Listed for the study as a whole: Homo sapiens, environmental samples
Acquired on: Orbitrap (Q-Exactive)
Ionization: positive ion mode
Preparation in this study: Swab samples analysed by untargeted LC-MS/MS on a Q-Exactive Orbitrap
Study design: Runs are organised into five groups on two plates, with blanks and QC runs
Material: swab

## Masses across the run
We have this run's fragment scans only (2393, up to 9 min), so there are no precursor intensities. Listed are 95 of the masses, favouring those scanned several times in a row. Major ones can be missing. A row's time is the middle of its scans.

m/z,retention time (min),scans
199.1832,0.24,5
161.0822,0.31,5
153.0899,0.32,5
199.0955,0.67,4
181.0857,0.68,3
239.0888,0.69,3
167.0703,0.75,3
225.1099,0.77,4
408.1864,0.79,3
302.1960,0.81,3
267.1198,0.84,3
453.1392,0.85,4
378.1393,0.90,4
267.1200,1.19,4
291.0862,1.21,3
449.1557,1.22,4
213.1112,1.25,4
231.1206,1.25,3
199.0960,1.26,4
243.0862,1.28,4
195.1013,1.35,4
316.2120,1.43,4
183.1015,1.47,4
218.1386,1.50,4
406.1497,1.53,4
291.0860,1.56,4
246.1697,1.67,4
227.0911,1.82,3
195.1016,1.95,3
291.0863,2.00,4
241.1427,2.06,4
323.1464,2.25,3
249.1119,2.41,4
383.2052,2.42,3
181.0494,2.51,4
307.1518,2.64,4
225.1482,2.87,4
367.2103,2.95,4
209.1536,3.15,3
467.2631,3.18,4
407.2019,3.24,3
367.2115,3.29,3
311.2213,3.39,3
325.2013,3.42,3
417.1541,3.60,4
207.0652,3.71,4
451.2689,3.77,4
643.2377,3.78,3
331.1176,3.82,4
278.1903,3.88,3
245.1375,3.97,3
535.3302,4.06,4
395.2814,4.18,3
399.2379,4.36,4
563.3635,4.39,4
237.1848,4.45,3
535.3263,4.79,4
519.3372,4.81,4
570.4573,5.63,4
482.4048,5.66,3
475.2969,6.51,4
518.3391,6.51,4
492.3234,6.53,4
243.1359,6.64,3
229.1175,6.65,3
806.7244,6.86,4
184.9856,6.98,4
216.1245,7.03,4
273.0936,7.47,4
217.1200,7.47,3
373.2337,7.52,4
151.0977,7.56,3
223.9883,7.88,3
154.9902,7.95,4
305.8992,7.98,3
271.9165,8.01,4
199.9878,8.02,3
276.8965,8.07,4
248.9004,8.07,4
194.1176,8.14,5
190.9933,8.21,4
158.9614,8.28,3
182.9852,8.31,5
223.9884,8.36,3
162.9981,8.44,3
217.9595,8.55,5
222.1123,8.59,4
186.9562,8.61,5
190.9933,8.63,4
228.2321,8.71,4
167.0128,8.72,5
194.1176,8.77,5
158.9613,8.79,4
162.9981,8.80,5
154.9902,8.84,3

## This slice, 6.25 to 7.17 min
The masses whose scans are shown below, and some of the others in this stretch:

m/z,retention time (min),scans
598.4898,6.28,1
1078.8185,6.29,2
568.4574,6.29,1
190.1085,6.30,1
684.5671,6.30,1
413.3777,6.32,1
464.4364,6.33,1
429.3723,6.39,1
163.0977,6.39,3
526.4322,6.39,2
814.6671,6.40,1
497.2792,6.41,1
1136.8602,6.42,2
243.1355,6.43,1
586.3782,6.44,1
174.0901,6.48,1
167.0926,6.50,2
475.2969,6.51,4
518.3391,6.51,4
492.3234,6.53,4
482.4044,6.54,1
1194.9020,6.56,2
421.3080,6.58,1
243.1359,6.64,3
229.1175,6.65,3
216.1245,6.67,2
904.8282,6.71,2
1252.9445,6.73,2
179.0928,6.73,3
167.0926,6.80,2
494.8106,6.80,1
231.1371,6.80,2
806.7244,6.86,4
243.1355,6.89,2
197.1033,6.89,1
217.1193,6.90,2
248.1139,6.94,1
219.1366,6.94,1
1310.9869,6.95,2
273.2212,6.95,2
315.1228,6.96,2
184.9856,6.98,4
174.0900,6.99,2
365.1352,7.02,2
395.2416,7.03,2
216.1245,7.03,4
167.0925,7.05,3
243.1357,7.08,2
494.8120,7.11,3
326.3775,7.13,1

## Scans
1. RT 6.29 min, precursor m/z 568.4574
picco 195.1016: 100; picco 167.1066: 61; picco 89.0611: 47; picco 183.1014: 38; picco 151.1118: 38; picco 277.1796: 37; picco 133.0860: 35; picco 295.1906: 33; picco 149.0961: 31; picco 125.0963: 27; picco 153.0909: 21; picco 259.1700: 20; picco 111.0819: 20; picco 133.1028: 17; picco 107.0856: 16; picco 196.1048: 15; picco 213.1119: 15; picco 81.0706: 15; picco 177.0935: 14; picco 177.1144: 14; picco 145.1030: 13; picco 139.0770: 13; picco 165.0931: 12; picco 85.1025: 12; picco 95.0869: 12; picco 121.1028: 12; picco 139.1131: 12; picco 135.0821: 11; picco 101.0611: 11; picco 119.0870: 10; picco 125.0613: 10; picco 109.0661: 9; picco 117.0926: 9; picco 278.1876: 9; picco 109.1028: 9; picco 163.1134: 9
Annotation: Ion C33H62NO6+, likely [M+NH4]+ of C33H58O6; structure open.
Fragment ions: 81.0706 C6H9+; 107.0856 C8H11+; 151.1118 C10H15O+; 167.1066 C10H15O2+; 183.1014 C10H15O3+; 195.1016 C11H15O3+; 213.1119 C11H17O4+; 259.1700 C17H23O2+; 277.1796 C17H25O3+; 295.1906 C17H27O4+

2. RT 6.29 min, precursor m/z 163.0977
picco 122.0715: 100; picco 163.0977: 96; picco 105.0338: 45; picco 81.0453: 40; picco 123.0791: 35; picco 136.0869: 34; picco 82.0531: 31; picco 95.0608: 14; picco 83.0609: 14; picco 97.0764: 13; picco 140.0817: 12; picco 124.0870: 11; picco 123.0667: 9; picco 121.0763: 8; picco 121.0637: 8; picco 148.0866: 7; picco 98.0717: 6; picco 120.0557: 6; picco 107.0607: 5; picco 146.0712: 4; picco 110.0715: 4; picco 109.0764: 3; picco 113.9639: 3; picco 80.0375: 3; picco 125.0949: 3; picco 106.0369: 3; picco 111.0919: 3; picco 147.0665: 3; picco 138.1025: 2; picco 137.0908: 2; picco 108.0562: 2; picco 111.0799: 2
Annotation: The ion is C8H11N4+.
Fragment ions: 81.0453 C4H5N2+ (loss of C4H6N2); 83.0609 C4H7N2+ (loss of C4H4N2); 95.0608 C5H7N2+ (loss of C3H4N2); 97.0764 C5H9N2+ (loss of C3H2N2); 98.0717 C4H8N3+ (loss of C4H3N); 107.0607 C6H7N2+ (loss of C2H4N2); 120.0557 C6H6N3+ (loss of C2H5N); 121.0763 C7H9N2+ (loss of CH2N2); 122.0715 C6H8N3+ (loss of C2H3N); 124.0870 C6H10N3+ (loss of C2HN); 136.0869 C7H10N3+ (loss of HCN); 146.0712 C8H8N3+ (loss of NH3); 163.0977 C8H11N4+ (precursor)

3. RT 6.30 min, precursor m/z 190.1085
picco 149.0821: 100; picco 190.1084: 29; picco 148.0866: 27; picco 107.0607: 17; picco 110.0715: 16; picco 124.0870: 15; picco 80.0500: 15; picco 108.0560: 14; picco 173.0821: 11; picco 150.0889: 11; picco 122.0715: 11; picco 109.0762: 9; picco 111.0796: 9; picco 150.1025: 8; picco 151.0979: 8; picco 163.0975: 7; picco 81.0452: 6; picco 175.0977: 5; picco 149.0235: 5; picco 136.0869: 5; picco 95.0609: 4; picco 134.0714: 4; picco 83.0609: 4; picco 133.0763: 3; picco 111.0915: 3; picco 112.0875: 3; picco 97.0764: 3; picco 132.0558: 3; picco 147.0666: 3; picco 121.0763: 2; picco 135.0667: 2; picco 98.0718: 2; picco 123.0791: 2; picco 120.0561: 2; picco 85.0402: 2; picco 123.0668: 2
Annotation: The ion is C9H12N5+.
Fragment ions: 80.0500 C5H6N+ (loss of C4H6N4); 81.0452 C4H5N2+ (loss of C5H7N3); 107.0607 C6H7N2+ (loss of C3H5N3); 108.0560 C5H6N3+ (loss of C4H6N2); 109.0762 C6H9N2+ (loss of C3H3N3); 110.0715 C5H8N3+ (loss of C4H4N2); 122.0715 C6H8N3+ (loss of C3H4N2); 124.0870 C6H10N3+ (loss of C3H2N2); 136.0869 C7H10N3+ (loss of C2H2N2); 148.0866 C8H10N3+ (loss of CH2N2); 149.0821 C7H9N4+ (loss of C2H3N); 150.1025 C8H12N3+ (loss of CN2); 151.0979 C7H11N4+ (loss of C2HN); 163.0975 C8H11N4+ (loss of HCN); 173.0821 C9H9N4+ (loss of NH3); 190.1084 C9H12N5+ (precursor)

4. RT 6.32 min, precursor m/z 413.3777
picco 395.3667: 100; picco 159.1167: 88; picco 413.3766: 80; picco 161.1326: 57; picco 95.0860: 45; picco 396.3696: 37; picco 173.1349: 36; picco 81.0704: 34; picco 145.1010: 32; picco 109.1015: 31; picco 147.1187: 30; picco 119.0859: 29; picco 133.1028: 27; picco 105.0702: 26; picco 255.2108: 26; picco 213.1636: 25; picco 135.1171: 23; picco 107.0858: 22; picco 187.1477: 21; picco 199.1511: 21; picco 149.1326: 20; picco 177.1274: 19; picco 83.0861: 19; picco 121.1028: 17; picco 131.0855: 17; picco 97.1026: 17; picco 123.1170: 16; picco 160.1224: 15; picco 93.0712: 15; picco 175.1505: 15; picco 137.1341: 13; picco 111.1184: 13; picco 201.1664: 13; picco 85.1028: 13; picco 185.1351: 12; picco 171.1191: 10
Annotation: The ion is C29H49O+. Class: Steroids and steroid derivatives.
Fragment ions: 81.0704 C6H9+; 83.0861 C6H11+; 95.0860 C7H11+; 105.0702 C8H9+; 107.0858 C8H11+; 109.1015 C8H13+; 119.0859 C9H11+; 123.1170 C9H15+; 131.0855 C10H11+; 135.1171 C10H15+; 145.1010 C11H13+; 149.1326 C11H17+; 159.1167 C12H15+; 161.1326 C12H17+; 177.1274 C12H17O+; 187.1477 C14H19+; 213.1636 C16H21+; 255.2108 C19H27+ (loss of C10H22O); 395.3667 C29H47+ (loss of H2O); 413.3766 C29H49O+ (precursor)

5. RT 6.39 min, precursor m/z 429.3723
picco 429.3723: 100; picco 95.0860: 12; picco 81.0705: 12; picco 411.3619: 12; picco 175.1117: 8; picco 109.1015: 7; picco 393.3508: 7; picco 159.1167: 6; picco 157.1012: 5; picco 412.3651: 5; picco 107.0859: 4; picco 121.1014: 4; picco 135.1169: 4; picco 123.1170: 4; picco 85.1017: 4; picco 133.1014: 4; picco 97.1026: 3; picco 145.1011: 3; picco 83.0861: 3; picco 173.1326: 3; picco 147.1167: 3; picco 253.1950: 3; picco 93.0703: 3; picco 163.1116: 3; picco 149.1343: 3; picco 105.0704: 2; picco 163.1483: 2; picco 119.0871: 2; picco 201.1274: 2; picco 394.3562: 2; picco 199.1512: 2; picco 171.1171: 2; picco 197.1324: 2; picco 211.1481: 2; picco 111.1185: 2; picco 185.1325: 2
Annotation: The ion is C29H49O2+. Class: Steroids and steroid derivatives.
Fragment ions: 81.0705 C6H9+; 83.0861 C6H11+; 85.1017 C6H13+; 93.0703 C7H9+; 95.0860 C7H11+; 105.0704 C8H9+; 107.0859 C8H11+; 109.1015 C8H13+; 123.1170 C9H15+; 135.1169 C10H15+; 145.1011 C11H13+; 147.1167 C11H15+; 157.1012 C12H13+; 159.1167 C12H15+; 163.1116 C11H15O+; 163.1483 C12H19+; 171.1171 C13H15+; 173.1326 C13H17+; 175.1117 C12H15O+; 185.1325 C14H17+; 197.1324 C15H17+; 201.1274 C14H17O+; 211.1481 C16H19+; 393.3508 C29H45+ (loss of 2 H2O); 411.3619 C29H47O+ (loss of H2O); 429.3723 C29H49O2+ (precursor)

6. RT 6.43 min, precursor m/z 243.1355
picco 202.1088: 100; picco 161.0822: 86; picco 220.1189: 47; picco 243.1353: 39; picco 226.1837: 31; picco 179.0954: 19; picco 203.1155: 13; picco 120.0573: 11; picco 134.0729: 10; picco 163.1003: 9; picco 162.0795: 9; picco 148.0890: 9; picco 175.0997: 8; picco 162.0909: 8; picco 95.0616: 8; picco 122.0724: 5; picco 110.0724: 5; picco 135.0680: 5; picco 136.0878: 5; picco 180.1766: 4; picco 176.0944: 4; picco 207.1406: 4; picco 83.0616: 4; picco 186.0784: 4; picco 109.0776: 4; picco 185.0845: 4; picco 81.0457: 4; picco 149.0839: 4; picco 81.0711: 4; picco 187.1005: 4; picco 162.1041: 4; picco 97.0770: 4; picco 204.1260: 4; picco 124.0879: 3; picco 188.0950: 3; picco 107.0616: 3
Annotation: The ion is C12H15N6+. Another ion of the same compound would help confirm this.
Fragment ions: 136.0878 C7H10N3+ (loss of C5H5N3); 161.0822 C8H9N4+ (loss of C4H6N2); 186.0784 C9H8N5+ (loss of C3H7N); 202.1088 C10H12N5+ (loss of C2H3N); 243.1353 C12H15N6+ (precursor)

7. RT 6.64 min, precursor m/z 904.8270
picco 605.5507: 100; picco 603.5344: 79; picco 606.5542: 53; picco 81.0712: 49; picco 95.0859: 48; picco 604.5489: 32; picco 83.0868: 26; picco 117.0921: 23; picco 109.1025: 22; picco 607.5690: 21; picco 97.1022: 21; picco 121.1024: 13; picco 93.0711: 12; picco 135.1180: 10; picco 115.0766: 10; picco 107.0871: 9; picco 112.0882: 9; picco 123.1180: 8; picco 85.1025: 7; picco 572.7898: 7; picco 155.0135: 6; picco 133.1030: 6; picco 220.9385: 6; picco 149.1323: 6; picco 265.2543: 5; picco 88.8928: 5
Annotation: Best ion formula, uncertain: C57H110NO6+. This scan alone may not settle the call.
Fragment ions: 95.0859 C7H11+; 97.1022 C7H13+; 149.1323 C11H17+; 603.5344 C39H71O4+; 604.5489 C35H74NO6+; 605.5507 C39H73O4+; 607.5690 C39H75O4+

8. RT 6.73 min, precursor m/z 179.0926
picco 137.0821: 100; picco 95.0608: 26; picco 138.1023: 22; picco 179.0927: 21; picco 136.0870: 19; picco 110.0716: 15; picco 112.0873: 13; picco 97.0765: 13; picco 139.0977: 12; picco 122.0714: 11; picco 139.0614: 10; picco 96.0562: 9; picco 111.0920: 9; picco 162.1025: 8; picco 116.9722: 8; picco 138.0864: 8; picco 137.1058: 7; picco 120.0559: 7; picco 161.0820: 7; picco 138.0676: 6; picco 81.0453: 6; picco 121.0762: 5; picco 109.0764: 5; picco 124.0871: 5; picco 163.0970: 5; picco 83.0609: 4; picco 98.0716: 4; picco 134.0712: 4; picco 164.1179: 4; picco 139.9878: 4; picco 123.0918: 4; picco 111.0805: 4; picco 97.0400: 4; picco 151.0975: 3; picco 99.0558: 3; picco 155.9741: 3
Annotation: Ion C8H11N4O+, likely [M+H]+ of C8H10N4O; structure open.
Fragment ions: 81.0453 C4H5N2+ (loss of C4H6N2O); 83.0609 C4H7N2+ (loss of C4H4N2O); 95.0608 C5H7N2+ (loss of C3H4N2O); 96.0562 C4H6N3+ (loss of C4H5NO); 97.0765 C5H9N2+ (loss of C3H2N2O); 98.0716 C4H8N3+ (loss of C4H3NO); 109.0764 C6H9N2+ (loss of C2H2N2O); 110.0716 C5H8N3+ (loss of C3H3NO); 111.0920 C6H11N2+ (loss of C2N2O); 112.0873 C5H10N3+ (loss of C3HNO); 120.0559 C6H6N3+ (loss of C2H5NO); 121.0762 C7H9N2+ (loss of CH2N2O); 122.0714 C6H8N3+ (loss of C2H3NO); 124.0871 C6H10N3+ (loss of C2HNO); 136.0870 C7H10N3+ (loss of HNCO); 137.0821 C6H9N4+ (loss of C2H2O); 139.0614 C5H7N4O+ (loss of C3H4); 161.0820 C8H9N4+ (loss of H2O); 179.0927 C8H11N4O+ (precursor)

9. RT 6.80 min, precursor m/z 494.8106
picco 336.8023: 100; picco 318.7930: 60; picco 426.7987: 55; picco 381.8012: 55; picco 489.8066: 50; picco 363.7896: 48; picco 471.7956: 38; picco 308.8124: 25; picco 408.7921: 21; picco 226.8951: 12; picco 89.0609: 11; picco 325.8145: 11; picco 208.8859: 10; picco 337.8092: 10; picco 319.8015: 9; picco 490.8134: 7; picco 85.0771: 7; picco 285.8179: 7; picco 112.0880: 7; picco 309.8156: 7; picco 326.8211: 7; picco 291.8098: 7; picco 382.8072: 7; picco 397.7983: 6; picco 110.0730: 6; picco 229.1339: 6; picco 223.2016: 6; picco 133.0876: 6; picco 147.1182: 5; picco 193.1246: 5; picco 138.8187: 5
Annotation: Reads as inorganic or metal-containing ion.

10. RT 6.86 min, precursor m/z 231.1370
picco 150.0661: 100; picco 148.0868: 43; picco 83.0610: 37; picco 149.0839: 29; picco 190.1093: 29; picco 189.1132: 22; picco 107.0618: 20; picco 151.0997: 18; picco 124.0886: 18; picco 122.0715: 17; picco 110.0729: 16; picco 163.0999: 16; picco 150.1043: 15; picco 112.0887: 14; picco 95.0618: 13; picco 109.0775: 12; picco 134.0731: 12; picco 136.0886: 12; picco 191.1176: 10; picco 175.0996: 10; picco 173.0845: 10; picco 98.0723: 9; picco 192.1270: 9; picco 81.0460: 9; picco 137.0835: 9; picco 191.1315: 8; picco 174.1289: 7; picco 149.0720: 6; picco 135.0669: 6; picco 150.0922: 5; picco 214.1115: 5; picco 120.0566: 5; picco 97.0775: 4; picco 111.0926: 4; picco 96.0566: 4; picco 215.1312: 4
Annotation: Fragments with one fitting formula: 148.0868 C8H10N3+, 83.0610 C4H7N2+.

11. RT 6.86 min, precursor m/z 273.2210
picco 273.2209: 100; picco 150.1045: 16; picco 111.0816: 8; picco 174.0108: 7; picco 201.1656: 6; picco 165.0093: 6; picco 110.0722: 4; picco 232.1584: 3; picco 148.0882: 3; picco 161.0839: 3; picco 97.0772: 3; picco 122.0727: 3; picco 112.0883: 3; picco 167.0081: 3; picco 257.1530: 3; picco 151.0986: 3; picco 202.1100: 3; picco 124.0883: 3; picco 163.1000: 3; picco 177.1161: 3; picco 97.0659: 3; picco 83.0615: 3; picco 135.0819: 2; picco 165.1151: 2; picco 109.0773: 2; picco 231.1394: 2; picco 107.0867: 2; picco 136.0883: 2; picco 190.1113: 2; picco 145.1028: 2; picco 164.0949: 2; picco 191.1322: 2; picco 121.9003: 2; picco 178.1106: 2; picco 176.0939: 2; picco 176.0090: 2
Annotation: Best ion formula, uncertain: C19H29O+. This scan alone may not settle the call.

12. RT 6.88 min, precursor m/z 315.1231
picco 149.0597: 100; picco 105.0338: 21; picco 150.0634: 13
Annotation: [M+H]+ of C18H18O5; probably Diethylene glycol dibenzoate, O=C(OCCOCCOC(=O)c1ccccc1)c1ccccc1 or a near isomer.
Possible structures for C18H18O5 [M+H]+ (probability): Diethylene glycol dibenzoate, O=C(OCCOCCOC(=O)c1ccccc1)c1ccccc1 42%; other 58%
Fragment ions: 105.0338 C7H5O+; 149.0597 C9H9O2+ (loss of C9H10O3)

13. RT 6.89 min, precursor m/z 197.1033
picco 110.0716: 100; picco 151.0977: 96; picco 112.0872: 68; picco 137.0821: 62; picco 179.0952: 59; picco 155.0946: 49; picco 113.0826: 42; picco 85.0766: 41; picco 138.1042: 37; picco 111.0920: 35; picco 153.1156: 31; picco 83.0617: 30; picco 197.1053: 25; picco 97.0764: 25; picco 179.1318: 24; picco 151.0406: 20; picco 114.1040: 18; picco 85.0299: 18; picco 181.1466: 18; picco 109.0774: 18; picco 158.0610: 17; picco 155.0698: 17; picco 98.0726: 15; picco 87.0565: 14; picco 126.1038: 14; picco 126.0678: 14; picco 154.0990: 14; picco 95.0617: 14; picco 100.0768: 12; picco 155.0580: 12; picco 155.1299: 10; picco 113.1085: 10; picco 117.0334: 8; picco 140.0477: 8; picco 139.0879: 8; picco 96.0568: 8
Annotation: Ion C8H13N4O2+, likely [M+H]+ of C8H12N4O2; structure open.
Possible structures for C8H12N4O2 [M+H]+ (probability): 2-acetamido-3-(1H-imidazol-5-yl)propanamide, CC(=O)NC(Cc1cnc[nH]1)C(N)=O 9%; N-acetyl-2-amino-3-(1H-imidazol-5-yl)propanamide, CC(=O)NC(=O)C(N)Cc1cnc[nH]1 6%; CC(=N)NC(Cc1cnc[nH]1)C(=O)O (in silico) 3%; other 82%
Fragment ions: 85.0766 C4H9N2+ (loss of C4H4N2O2); 97.0764 C5H9N2+ (loss of C3H4N2O2); 110.0716 C5H8N3+ (loss of C3H5NO2); 111.0920 C6H11N2+ (loss of C2H2N2O2); 112.0872 C5H10N3+ (loss of C3H3NO2); 113.0826 C4H9N4+ (loss of C4H4O2); 137.0821 C6H9N4+ (loss of C2H4O2); 151.0977 C7H11N4+ (loss of CH2O2); 155.0698 C6H9N3O2+•; 197.1053 C8H13N4O2+ (precursor)

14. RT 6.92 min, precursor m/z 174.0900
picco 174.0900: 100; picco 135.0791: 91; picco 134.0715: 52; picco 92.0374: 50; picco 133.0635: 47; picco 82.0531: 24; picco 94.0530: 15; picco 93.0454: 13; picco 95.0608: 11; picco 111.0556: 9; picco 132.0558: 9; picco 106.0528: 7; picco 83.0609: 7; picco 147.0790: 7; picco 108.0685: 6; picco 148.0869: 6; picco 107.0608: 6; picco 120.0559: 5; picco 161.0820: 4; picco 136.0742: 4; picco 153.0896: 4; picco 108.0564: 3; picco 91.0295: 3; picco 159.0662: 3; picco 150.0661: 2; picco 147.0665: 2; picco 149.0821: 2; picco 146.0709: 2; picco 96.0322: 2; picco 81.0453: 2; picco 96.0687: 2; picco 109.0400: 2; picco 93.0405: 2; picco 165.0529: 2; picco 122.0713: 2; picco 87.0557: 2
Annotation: Fragments with one fitting formula: 134.0715 C7H8N3+, 132.0558 C7H6N3+, 107.0608 C6H7N2+, 95.0608 C5H7N2+.

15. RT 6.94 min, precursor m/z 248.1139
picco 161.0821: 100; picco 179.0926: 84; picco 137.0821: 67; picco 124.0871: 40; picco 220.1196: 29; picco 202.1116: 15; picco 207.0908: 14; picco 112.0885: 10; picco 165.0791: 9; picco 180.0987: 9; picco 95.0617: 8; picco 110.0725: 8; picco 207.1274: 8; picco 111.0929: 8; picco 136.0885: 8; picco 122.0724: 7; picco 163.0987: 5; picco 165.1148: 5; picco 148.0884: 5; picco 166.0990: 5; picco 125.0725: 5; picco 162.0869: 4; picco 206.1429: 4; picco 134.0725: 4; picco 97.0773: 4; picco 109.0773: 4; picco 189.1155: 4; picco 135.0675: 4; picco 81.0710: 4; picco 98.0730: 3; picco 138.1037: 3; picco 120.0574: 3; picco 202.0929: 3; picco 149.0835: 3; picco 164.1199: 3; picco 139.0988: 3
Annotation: Neutral losses: CO to 220.1196. Formula candidates: C11H14N5O2+, score 0.88. The first would be C11H13N5O2 as [M+H]+. Under C11H14N5O2+: assigned product ions: 220.1196 C10H14N5O+, 179.0926 C8H11N4O+, 163.0987 C8H11N4+, 161.0821 C8H9N4+, 137.0821 C6H9N4+, 124.0871 C6H10N3+.

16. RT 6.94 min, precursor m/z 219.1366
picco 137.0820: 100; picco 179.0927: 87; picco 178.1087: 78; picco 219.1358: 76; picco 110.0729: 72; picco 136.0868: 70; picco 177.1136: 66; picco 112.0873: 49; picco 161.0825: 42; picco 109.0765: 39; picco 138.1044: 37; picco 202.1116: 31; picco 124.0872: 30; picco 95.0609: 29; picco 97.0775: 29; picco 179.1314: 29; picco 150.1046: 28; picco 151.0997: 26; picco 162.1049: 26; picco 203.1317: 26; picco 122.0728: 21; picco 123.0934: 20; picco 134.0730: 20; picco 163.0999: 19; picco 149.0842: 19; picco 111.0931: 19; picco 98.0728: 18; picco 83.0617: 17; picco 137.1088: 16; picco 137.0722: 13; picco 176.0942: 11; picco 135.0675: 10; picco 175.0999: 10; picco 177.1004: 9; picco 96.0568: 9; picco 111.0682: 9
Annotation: The ion is C10H15N6+.

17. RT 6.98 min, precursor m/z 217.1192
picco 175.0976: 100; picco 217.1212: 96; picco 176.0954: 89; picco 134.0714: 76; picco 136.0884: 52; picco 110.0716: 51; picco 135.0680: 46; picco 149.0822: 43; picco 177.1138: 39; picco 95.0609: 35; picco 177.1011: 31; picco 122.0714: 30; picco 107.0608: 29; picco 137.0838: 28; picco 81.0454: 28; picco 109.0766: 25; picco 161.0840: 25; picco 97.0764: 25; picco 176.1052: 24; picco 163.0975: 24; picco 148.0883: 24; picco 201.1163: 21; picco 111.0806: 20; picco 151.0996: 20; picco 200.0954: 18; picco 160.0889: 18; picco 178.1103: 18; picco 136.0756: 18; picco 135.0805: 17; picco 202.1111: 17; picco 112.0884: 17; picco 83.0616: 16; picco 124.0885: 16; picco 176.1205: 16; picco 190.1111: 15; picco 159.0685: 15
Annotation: Fragments with one fitting formula: 149.0822 C7H9N4+, 134.0714 C7H8N3+, 122.0714 C6H8N3+, 111.0806 C7H11O+, 109.0766 C6H9N2+, 97.0764 C5H9N2+, 95.0609 C5H7N2+, 81.0454 C4H5N2+.

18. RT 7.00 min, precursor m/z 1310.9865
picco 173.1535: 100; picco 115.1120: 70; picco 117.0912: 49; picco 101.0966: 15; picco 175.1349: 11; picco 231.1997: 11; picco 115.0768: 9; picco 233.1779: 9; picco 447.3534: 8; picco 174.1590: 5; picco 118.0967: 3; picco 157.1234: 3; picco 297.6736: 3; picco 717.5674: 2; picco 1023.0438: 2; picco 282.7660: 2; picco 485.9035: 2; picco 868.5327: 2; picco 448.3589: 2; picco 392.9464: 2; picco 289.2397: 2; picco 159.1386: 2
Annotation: Fragments with one fitting formula: 117.0912 C6H13O2+, 115.1120 C7H15O+, 101.0966 C6H13O+.

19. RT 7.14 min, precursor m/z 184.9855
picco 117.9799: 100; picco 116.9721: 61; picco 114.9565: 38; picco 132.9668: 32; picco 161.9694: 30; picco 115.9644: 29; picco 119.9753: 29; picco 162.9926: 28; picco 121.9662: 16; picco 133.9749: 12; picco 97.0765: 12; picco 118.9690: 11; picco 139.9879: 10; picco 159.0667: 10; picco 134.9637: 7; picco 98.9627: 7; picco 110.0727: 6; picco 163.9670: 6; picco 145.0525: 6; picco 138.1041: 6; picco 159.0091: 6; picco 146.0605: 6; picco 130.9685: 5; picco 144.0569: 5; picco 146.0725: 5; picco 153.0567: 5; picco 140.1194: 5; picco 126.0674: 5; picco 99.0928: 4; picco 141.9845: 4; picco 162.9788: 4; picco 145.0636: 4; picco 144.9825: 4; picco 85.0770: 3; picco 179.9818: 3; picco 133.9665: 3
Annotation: Reads as inorganic or metal-containing ion.

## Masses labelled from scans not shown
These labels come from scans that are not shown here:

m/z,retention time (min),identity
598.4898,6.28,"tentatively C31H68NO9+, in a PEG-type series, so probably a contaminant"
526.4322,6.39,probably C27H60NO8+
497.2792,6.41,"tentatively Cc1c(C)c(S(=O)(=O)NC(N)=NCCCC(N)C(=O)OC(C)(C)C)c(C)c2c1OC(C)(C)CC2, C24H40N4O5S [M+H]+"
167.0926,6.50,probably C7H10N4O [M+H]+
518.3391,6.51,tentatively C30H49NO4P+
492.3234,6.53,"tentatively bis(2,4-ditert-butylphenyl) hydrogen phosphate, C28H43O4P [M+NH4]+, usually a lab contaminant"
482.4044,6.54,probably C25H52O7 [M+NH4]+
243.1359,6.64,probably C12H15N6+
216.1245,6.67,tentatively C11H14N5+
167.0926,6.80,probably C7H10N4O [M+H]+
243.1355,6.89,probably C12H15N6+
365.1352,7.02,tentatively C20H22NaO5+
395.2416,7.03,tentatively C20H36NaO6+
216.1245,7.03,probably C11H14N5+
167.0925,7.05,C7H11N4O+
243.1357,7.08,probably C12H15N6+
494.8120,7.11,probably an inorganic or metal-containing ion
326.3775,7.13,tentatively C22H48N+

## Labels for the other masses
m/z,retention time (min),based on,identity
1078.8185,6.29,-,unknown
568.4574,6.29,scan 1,probably C33H58O6 [M+NH4]+
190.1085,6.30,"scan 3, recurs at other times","C9H12N5+ (perhaps background, or a peak's tail)"
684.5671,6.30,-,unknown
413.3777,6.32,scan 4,C29H49O+
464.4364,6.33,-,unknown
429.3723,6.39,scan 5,C29H49O2+
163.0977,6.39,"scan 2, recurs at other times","C8H11N4+ (perhaps background, or a peak's tail)"
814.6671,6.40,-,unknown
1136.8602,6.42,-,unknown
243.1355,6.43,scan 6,probably C12H15N6+
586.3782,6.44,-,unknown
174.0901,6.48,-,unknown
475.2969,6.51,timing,"probably [M+H]+ of the molecule that gives 492.3234 (C28H43O4P), usually a lab contaminant"
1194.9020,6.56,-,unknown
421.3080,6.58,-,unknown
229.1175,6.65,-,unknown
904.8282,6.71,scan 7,tentatively C57H110NO6+
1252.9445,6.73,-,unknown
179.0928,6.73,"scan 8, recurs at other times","probably C8H10N4O [M+H]+ (perhaps background, or a peak's tail)"
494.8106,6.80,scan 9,probably an inorganic or metal-containing ion
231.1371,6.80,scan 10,unknown
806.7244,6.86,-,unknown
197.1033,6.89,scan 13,probably C8H12N4O2 [M+H]+
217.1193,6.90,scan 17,unknown
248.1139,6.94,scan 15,unknown
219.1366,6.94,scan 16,probably C10H15N6+
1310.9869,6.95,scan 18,unknown
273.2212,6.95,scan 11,tentatively C19H29O+
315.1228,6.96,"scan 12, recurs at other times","likely Diethylene glycol dibenzoate or an isomer, C18H18O5 [M+H]+, usually a lab contaminant (perhaps background, or a peak's tail)"
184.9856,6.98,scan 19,probably an inorganic or metal-containing ion
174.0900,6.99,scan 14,unknown

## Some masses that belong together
- At 6.53 min, 2 masses probably come from one molecule, tentatively bis(2,4-ditert-butylphenyl) hydrogen phosphate (C28H43O4P), usually a lab contaminant: 492.3234 [M+NH4]+ and 475.2969 [M+H]+.